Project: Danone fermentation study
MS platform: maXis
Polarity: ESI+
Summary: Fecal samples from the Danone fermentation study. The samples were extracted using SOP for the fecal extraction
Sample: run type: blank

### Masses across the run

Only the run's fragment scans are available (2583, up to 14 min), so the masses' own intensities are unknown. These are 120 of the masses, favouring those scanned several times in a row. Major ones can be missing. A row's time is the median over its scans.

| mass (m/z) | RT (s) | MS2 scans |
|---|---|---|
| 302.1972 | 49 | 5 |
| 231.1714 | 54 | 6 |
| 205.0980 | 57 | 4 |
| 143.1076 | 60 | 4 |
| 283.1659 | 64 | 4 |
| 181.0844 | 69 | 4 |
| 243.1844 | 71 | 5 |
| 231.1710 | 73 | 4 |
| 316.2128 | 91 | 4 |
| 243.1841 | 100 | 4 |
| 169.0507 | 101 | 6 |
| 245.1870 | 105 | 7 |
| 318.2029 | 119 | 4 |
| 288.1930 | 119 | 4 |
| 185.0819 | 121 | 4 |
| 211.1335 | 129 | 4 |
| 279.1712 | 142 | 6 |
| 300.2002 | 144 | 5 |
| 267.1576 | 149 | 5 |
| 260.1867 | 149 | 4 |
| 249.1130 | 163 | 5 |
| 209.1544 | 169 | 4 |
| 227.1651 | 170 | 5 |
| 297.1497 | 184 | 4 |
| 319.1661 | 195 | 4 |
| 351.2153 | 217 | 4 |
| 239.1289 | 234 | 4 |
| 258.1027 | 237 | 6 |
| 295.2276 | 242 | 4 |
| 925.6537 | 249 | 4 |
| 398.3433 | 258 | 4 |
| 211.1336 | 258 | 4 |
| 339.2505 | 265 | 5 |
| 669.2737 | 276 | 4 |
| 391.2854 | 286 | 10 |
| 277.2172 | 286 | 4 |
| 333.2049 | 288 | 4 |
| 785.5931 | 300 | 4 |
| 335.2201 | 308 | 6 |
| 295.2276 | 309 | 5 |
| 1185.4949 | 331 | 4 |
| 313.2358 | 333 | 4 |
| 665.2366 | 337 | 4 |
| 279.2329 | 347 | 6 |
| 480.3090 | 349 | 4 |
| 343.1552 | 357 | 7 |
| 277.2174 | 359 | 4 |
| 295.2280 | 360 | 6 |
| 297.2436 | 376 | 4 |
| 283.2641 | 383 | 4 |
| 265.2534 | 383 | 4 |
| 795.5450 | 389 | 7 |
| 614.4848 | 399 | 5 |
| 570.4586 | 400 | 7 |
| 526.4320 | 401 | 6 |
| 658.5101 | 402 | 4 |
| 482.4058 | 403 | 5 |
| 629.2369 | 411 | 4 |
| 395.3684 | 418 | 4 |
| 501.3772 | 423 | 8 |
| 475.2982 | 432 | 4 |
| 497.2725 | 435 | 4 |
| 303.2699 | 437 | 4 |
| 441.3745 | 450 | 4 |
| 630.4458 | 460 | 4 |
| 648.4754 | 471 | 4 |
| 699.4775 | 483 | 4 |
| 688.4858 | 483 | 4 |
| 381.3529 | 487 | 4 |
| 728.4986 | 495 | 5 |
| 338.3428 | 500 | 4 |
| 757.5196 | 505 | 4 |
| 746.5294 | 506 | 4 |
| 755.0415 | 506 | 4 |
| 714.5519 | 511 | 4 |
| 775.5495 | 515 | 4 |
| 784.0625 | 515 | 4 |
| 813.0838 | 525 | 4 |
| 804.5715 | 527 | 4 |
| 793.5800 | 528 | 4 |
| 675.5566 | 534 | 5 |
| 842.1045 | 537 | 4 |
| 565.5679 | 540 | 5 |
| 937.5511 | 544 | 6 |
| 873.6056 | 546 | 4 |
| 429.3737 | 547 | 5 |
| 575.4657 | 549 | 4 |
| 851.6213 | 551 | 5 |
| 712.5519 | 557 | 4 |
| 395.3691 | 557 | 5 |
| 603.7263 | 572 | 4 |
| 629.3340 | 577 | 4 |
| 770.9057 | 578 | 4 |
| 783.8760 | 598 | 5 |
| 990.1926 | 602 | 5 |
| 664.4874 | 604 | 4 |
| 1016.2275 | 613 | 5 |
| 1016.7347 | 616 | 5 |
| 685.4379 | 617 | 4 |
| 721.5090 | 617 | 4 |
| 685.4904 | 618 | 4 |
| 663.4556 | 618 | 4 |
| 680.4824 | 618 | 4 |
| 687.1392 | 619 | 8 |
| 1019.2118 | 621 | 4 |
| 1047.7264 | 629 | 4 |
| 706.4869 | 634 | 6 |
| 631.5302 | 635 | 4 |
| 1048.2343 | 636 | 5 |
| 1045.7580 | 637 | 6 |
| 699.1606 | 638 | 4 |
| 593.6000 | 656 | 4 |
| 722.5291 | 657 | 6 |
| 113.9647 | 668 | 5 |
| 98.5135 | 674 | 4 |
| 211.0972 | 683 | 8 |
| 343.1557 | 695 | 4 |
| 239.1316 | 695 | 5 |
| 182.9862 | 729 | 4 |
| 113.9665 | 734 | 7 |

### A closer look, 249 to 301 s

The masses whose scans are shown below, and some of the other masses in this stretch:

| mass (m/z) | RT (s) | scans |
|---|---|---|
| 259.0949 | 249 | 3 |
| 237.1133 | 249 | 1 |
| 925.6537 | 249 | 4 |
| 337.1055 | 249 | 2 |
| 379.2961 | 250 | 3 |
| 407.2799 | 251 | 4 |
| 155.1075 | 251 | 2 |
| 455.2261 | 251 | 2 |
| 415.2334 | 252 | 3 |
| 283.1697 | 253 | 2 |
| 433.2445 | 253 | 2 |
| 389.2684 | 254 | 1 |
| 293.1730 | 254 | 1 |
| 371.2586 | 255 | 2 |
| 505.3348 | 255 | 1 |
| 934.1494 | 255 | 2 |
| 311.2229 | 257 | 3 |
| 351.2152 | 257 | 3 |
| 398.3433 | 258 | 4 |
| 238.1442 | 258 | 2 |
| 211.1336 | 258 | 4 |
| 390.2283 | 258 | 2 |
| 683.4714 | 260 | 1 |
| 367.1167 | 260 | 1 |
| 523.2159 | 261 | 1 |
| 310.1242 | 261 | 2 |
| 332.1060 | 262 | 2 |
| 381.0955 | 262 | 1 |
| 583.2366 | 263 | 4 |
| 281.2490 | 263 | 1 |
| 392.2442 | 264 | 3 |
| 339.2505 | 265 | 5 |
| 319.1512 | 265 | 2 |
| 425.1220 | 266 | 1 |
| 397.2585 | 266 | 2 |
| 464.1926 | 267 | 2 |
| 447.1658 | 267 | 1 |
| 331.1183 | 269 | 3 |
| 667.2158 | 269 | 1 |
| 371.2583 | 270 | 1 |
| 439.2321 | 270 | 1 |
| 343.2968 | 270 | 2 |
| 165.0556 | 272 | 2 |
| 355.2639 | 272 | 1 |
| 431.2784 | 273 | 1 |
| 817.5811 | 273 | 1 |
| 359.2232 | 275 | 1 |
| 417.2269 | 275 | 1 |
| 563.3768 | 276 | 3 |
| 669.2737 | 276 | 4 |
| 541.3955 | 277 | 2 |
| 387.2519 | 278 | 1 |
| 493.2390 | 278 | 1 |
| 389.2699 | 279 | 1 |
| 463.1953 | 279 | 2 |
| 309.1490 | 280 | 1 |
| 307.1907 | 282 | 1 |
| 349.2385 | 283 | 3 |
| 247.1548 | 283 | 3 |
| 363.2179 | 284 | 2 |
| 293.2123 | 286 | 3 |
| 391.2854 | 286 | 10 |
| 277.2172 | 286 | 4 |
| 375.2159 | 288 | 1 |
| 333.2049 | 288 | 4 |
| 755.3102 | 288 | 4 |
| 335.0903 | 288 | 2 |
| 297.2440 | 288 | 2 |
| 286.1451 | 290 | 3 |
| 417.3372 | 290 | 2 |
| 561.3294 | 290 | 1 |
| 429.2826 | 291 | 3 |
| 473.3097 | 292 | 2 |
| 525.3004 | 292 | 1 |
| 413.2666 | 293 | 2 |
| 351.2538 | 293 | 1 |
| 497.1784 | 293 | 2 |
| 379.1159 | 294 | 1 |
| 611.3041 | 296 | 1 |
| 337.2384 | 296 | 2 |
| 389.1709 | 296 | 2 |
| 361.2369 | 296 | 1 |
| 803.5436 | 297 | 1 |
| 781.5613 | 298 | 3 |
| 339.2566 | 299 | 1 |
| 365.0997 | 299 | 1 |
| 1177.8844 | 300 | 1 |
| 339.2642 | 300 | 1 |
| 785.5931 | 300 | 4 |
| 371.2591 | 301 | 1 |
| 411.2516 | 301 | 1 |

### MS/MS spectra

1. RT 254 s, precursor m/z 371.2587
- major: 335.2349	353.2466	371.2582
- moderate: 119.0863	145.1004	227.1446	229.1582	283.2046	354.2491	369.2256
The ion is C24H35O3+.

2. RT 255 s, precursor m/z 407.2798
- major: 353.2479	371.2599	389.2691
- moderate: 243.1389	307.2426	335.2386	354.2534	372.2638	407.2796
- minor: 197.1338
Level 3: C24H38O5 | [M+H]+ | 3-alpha-7-beta-12-keto or isomer | CC(CCC(=O)O)C1CCC2C3C(O)CC4CC(O)CCC4(C)C3CC(=O)C12C Alternative with the same formula: 7-Ketodeoxycholic acid (CC(CCC(=O)O)C1CCC2C3C(=O)CC4CC(O)CCC4(C)C3CC(O)C12C).

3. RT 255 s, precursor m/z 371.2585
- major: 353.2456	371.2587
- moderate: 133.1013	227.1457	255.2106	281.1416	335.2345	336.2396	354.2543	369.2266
Appears at about the same time as scan 2, and together they fit one molecule, C24H38O5, as [M+H]+ there and [M+H-2H2O]+ here. So this ion is probably C24H35O3+.

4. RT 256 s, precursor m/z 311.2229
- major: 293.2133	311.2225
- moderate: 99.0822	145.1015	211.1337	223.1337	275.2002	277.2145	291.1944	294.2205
Neutral losses: H2O to 293.2133. Ion C18H31O4+, likely [M+H]+ of C18H30O4; structure open. (p = 0.71)

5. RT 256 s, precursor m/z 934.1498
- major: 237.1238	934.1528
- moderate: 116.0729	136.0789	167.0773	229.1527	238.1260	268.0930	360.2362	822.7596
Tentatively 3-Hydroxy-3-methylglutaryl-CoA, CC(O)(CC(=O)O)CC(=O)SCCNC(=O)CCNC(=O)C(O)C(C)(C)COP(=O)(O)OP(=O)(O)OCC1OC(n2cnc3c(N)ncnc32)C(O)C1OP(=O)(O)O (C27H44N7O20P3S, [M+Na]+). (p = 0.58).
Ranked candidates for C27H44N7O20P3S [M+Na]+: 3-Hydroxy-3-methylglutaryl-CoA, CC(O)(CC(=O)O)CC(=O)SCCNC(=O)CCNC(=O)C(O)C(C)(C)COP(=O)(O)OP(=O)(O)OCC1OC(n2cnc3c(N)ncnc32)C(O)C1OP(=O)(O)O, p=0.58; something else, p=0.42

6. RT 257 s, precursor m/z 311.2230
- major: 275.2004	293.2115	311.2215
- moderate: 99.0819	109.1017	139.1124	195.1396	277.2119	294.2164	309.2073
The ion is C18H31O4+. (p = 0.99)

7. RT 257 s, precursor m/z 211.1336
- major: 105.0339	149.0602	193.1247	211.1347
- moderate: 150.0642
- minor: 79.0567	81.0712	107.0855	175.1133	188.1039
The ion is C12H19O3+. (p = 1.00)

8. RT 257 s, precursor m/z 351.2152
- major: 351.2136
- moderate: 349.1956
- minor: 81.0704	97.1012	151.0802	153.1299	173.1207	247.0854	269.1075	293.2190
Low-mass fragments fit 97.1012 C7H13+, 81.0704 C6H9+. Formula: undetermined. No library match.

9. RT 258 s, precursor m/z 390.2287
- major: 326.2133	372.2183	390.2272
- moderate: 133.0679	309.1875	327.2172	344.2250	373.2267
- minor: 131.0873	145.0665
Best ion formula, uncertain: C22H32NO5+. (p = 0.89)

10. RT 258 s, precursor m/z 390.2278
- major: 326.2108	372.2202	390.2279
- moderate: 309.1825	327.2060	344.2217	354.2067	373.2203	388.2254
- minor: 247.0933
The ion is C22H32NO5+. (p = 0.92)

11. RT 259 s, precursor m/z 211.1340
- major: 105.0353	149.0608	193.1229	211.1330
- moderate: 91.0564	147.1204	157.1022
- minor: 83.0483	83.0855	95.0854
The ion is C12H19O3+. (p = 0.93)

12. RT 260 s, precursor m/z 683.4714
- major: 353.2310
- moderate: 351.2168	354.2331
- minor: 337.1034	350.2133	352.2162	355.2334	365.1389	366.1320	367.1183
Best ion formula, uncertain: C36H68NaO10+. (p = 0.52)

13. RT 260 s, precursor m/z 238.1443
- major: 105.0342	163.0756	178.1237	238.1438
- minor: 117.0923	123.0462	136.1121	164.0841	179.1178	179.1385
Neutral losses: C2H4O2 to 178.1237. Ion C13H20NO3+, likely [M+H]+ of C13H19NO3; structure open. (p = 0.80)

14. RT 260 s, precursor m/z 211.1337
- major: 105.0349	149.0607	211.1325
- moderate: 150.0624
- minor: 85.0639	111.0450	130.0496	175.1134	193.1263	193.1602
The ion is C12H19O3+. This scan alone may not settle the call. (p = 0.97)

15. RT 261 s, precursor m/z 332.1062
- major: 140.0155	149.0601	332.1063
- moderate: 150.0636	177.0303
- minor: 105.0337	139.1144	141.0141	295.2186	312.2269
Best ion formula, uncertain: C18H19ClNO3+. This scan alone may not settle the call. (p = 0.77)

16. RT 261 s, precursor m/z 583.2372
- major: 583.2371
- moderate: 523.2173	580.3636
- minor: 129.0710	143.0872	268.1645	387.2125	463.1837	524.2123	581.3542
Neutral losses: C2H4O2 to 523.2173. Best ion formula, uncertain: C26H40NaO13+.

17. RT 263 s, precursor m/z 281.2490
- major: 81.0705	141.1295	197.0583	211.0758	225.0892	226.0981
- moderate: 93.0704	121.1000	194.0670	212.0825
Best ion formula, uncertain: C18H33O2+. Some main peaks are unassigned, so the spectrum may be mixed.

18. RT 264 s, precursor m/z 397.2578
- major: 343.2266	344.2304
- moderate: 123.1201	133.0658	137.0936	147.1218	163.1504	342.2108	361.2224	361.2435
Neutral losses: 3 H2O to 343.2266. Best ion formula, uncertain: C22H37O6+. Some main peaks are unassigned, so the spectrum may be mixed.

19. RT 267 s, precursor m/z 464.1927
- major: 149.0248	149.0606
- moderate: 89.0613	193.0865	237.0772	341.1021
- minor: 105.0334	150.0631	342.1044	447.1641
Ion C23H30NO9+, likely [M+NH4]+ of C23H26O9; structure open. (p = 0.96). Likely class: Benzene and substituted derivatives.
Ranked candidates for C23H26O9 [M+NH4]+: O=C(OCCOCCOC(=O)c1ccccc1C(=O)OCCOCCO)c1ccccc1 (in silico), p=0.23; something else, p=0.77

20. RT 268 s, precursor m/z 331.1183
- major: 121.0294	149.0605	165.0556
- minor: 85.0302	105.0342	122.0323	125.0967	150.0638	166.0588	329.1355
Ion C18H19O6+, likely [M+H]+ of C18H18O6; structure open. (p = 0.96). Likely class: Benzene and substituted derivatives.
Ranked candidates for C18H18O6 [M+H]+: O=C(OCCOCCOC(=O)c1ccc(O)cc1)c1ccccc1 (in silico), p=0.15; O=C(OCCOCCOC(=O)c1ccccc1O)c1ccccc1 (in silico), p=0.03; something else, p=0.82

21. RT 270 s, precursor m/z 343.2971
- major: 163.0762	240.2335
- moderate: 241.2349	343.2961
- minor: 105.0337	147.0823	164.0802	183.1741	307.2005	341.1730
The ion is C19H39N2O3+. (p = 1.00) Likely class: Carboxylic acids and derivatives.

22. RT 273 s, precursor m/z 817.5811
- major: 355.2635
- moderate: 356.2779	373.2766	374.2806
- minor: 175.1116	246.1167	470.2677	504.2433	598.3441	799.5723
Best ion formula, uncertain: C48H81O10+. (p = 0.82)

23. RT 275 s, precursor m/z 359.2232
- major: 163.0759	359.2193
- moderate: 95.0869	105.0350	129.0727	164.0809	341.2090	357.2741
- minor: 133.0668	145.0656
The ion is C22H31O4+. (p = 0.99)

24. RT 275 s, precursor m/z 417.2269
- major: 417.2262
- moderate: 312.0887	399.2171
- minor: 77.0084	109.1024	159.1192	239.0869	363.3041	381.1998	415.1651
Neutral losses: H2O to 399.2171. Low-mass fragments fit 109.1024 C8H13+. Formula: undetermined. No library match.

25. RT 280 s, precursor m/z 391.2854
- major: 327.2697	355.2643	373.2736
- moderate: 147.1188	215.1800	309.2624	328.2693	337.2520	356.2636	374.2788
[M+H]+ of C24H38O4. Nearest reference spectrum 12-Ketolithocholic acid, CC(CCC(=O)O)C1CCC2C3CCC4CC(O)CCC4(C)C3CC(=O)C12C; the fit is partial, so an isomer is as likely.

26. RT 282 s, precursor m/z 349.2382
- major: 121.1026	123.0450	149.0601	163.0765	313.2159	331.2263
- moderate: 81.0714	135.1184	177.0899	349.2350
The ion is C21H33O4+. (p = 0.99)

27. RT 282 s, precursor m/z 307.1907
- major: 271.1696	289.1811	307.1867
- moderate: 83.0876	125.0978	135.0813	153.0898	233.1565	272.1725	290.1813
The ion is C18H27O4+. (p = 0.96)

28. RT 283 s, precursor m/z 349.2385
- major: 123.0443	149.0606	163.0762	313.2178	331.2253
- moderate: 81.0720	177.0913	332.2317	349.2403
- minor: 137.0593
The ion is C21H33O4+. (p = 0.99)

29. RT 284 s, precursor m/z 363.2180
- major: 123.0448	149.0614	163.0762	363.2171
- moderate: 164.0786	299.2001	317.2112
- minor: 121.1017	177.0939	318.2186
The ion is C21H31O5+. (p = 1.00)

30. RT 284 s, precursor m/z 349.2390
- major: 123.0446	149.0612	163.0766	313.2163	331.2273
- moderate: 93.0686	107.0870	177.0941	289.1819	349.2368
The ion is C21H33O4+. (p = 0.99)

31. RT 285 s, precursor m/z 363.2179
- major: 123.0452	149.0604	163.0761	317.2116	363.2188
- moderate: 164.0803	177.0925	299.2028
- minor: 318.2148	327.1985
The ion is C21H31O5+. (p = 1.00)

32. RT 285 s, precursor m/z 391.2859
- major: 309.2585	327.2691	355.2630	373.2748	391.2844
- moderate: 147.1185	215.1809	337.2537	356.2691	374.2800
Level 3: C24H38O4 | [M+H]+ | 12-Ketolithocholic acid or isomer | CC(CCC(=O)O)C1CCC2C3CCC4CC(O)CCC4(C)C3CC(=O)C12C

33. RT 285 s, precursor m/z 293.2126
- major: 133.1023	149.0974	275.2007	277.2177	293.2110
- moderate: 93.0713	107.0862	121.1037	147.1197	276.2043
The ion is C18H29O3+. (p = 1.00)

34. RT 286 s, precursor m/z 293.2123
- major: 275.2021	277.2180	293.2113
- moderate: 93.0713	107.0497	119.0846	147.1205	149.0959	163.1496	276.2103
The ion is C18H29O3+. (p = 1.00)

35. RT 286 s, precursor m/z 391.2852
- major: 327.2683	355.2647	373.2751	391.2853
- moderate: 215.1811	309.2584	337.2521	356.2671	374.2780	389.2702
The ion is C24H39O4+. (p = 1.00) Likely class: Steroids and steroid derivatives.

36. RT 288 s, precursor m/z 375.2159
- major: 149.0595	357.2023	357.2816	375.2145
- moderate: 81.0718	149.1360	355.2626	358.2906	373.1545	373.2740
Best ion formula, uncertain: C20H32NaO5+.

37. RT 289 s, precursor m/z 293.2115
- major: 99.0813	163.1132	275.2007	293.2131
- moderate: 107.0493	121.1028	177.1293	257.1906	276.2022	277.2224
The ion is C18H29O3+. (p = 1.00)

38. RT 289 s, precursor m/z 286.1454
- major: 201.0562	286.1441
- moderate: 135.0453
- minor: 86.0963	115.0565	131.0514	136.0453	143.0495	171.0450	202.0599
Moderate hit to Piperine, O=C(C=CC=Cc1ccc2c(c1)OCO2)N1CCCCC1; C17H19NO3 as [M+H]+. The formula is firmer than the structure.

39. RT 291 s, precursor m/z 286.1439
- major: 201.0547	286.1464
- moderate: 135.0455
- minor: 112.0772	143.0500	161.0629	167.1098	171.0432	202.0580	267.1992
The ion is C17H20NO3+. (p = 1.00) Likely class: Benzodioxoles.

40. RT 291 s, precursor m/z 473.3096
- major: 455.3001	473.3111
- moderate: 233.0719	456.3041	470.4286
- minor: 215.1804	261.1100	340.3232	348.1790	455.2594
Neutral losses: H2O to 455.3001. Formula: undetermined. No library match.

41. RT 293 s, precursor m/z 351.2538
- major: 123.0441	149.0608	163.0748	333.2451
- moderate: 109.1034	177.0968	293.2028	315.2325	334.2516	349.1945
The ion is C21H35O4+. (p = 1.00)

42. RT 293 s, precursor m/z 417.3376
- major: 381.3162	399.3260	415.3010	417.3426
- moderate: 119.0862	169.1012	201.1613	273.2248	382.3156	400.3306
The ion is C27H45O3+. (p = 1.00). Likely class: Steroids and steroid derivatives.
Ranked candidates: Calcitriol, C=C1C(=CC=C2CCCC3(C)C2CCC3C(C)CCCC(C)(C)O)CC(O)CC1O as [M+H]+, p=0.17; Secalciferol, C=C1CCC(O)CC1=CC=C1CCCC2(C)C1CCC2C(C)CCC(O)C(C)(C)O as [M+H]+, p=0.11; 5beta-Bufol, CC(CCCC(C)(O)CO)C1CCC2C3C(O)CC4CC(O)CCC4(C)C3CC(O)C12C as [M+H-2H2O]+, p=0.07; something else, p=0.65

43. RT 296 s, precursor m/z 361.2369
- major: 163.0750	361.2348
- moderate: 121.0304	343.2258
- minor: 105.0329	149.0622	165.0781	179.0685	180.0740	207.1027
Neutral losses: H2O to 343.2258. Best ion formula, uncertain: C20H34NaO4+. This scan alone may not settle the call.

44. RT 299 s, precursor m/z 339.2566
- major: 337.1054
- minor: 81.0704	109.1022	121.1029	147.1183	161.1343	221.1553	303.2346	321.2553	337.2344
Low-mass fragments fit 161.1343 C12H17+, 147.1183 C11H15+, 121.1029 C9H13+, 109.1022 C8H13+. Formula: undetermined. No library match.

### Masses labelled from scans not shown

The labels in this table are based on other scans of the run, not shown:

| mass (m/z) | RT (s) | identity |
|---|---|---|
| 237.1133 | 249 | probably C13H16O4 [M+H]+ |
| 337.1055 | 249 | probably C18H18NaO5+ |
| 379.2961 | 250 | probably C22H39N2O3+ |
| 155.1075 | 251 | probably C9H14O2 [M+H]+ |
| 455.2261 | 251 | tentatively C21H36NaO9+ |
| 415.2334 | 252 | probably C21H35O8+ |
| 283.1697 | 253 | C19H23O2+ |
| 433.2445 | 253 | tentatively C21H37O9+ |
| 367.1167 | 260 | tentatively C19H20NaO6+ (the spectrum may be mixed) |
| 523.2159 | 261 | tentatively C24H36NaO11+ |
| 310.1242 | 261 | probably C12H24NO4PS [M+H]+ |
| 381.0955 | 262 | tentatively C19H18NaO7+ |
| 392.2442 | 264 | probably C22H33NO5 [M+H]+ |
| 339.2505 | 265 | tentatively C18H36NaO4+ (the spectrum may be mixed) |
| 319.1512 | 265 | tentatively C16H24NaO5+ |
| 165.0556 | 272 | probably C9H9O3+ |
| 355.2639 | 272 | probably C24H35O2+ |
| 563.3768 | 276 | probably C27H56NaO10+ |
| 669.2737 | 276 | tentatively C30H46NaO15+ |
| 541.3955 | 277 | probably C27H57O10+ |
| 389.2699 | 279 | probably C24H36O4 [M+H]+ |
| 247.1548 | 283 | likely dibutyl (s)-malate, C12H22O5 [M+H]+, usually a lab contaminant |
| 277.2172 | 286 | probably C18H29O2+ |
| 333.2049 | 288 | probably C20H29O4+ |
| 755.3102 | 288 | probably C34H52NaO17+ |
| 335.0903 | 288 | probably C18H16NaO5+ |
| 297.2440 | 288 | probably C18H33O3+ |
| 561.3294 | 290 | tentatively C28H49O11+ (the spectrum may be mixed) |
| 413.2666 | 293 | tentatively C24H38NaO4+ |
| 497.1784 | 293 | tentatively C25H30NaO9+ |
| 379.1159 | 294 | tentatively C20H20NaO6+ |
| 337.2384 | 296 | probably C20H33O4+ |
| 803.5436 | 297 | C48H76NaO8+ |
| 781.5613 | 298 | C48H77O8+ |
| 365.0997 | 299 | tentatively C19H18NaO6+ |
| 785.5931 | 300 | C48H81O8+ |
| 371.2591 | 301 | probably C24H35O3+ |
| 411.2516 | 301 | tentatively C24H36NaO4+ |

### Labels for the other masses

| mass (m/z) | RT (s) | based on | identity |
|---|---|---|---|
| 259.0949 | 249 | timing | probably [M+Na]+ of the molecule that gives 237.1133 (C13H16O4) |
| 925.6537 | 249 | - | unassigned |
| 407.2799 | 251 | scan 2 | tentatively 3-alpha-7-beta-12-keto or an isomer, C24H38O5 [M+H]+ |
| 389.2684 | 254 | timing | probably [M+H-H2O]+ of the molecule that gives 407.2799 (tentatively 3-alpha-7-beta-12-keto or an isomer) |
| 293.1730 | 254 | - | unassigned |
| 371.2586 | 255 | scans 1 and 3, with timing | probably [M+H-2H2O]+ of the molecule that gives 407.2799 (tentatively 3-alpha-7-beta-12-keto or an isomer) |
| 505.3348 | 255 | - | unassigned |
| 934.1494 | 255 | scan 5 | tentatively 3-Hydroxy-3-methylglutaryl-CoA, C27H44N7O20P3S [M+Na]+ |
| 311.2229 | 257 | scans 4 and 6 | probably C18H30O4 [M+H]+ |
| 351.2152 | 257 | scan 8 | unassigned |
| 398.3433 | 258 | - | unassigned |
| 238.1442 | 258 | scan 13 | probably C13H19NO3 [M+H]+ |
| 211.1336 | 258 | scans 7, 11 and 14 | C12H19O3+ |
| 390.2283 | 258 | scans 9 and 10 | tentatively C22H32NO5+ |
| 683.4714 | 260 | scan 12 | tentatively C36H68NaO10+ |
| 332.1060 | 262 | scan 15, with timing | tentatively C18H19ClNO3+, though it may just be [M+Na]+ of the molecule that gives 310.1242 (C12H24NO4PS) |
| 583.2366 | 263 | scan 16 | tentatively C26H40NaO13+ |
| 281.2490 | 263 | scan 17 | tentatively C18H33O2+ (the spectrum may be mixed) |
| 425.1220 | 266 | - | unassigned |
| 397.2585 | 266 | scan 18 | tentatively C22H37O6+ (the spectrum may be mixed) |
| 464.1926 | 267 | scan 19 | probably C23H26O9 [M+NH4]+ |
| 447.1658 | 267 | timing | probably [M+H]+ of the molecule that gives 464.1926 (C23H26O9) |
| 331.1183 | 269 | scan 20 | probably C18H18O6 [M+H]+ |
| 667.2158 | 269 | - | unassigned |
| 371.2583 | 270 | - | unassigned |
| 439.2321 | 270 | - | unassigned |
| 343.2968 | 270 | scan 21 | C19H39N2O3+ |
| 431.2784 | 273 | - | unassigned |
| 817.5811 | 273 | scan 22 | tentatively C48H81O10+ |
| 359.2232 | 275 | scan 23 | C22H31O4+ |
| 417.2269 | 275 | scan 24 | unassigned |
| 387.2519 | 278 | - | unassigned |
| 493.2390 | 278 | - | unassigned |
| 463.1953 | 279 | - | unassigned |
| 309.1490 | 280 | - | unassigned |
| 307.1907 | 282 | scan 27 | C18H27O4+ |
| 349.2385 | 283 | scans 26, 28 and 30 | C21H33O4+ |
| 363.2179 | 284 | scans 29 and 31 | C21H31O5+ |
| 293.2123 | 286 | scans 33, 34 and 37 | C18H29O3+ |
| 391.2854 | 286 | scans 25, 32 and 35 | tentatively 12-Ketolithocholic acid or an isomer, C24H38O4 [M+H]+ |
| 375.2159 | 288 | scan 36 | tentatively C20H32NaO5+ |
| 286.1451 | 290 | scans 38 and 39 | tentatively Piperine or an isomer, C17H19NO3 [M+H]+ |
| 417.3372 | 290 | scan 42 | C27H45O3+ |
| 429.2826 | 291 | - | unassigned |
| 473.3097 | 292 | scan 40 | unassigned |
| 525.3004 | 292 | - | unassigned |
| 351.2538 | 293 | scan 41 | C21H35O4+ |
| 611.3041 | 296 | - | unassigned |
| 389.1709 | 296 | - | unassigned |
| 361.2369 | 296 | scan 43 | tentatively C20H34NaO4+ |
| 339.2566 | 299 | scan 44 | unassigned |
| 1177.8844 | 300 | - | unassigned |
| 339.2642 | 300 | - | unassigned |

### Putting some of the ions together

- At 249 s, 2 masses probably come from one molecule, C13H16O4: 237.1133 [M+H]+ and 259.0949 [M+Na]+.
- At 251 s, 3 masses probably come from one molecule, tentatively 3-alpha-7-beta-12-keto or an isomer (C24H38O5): 407.2799 [M+H]+, 389.2684 [M+H-H2O]+ and 371.2586 [M+H-2H2O]+.
- At 267 s, 2 masses probably come from one molecule, C23H26O9: 464.1926 [M+NH4]+ and 447.1658 [M+H]+.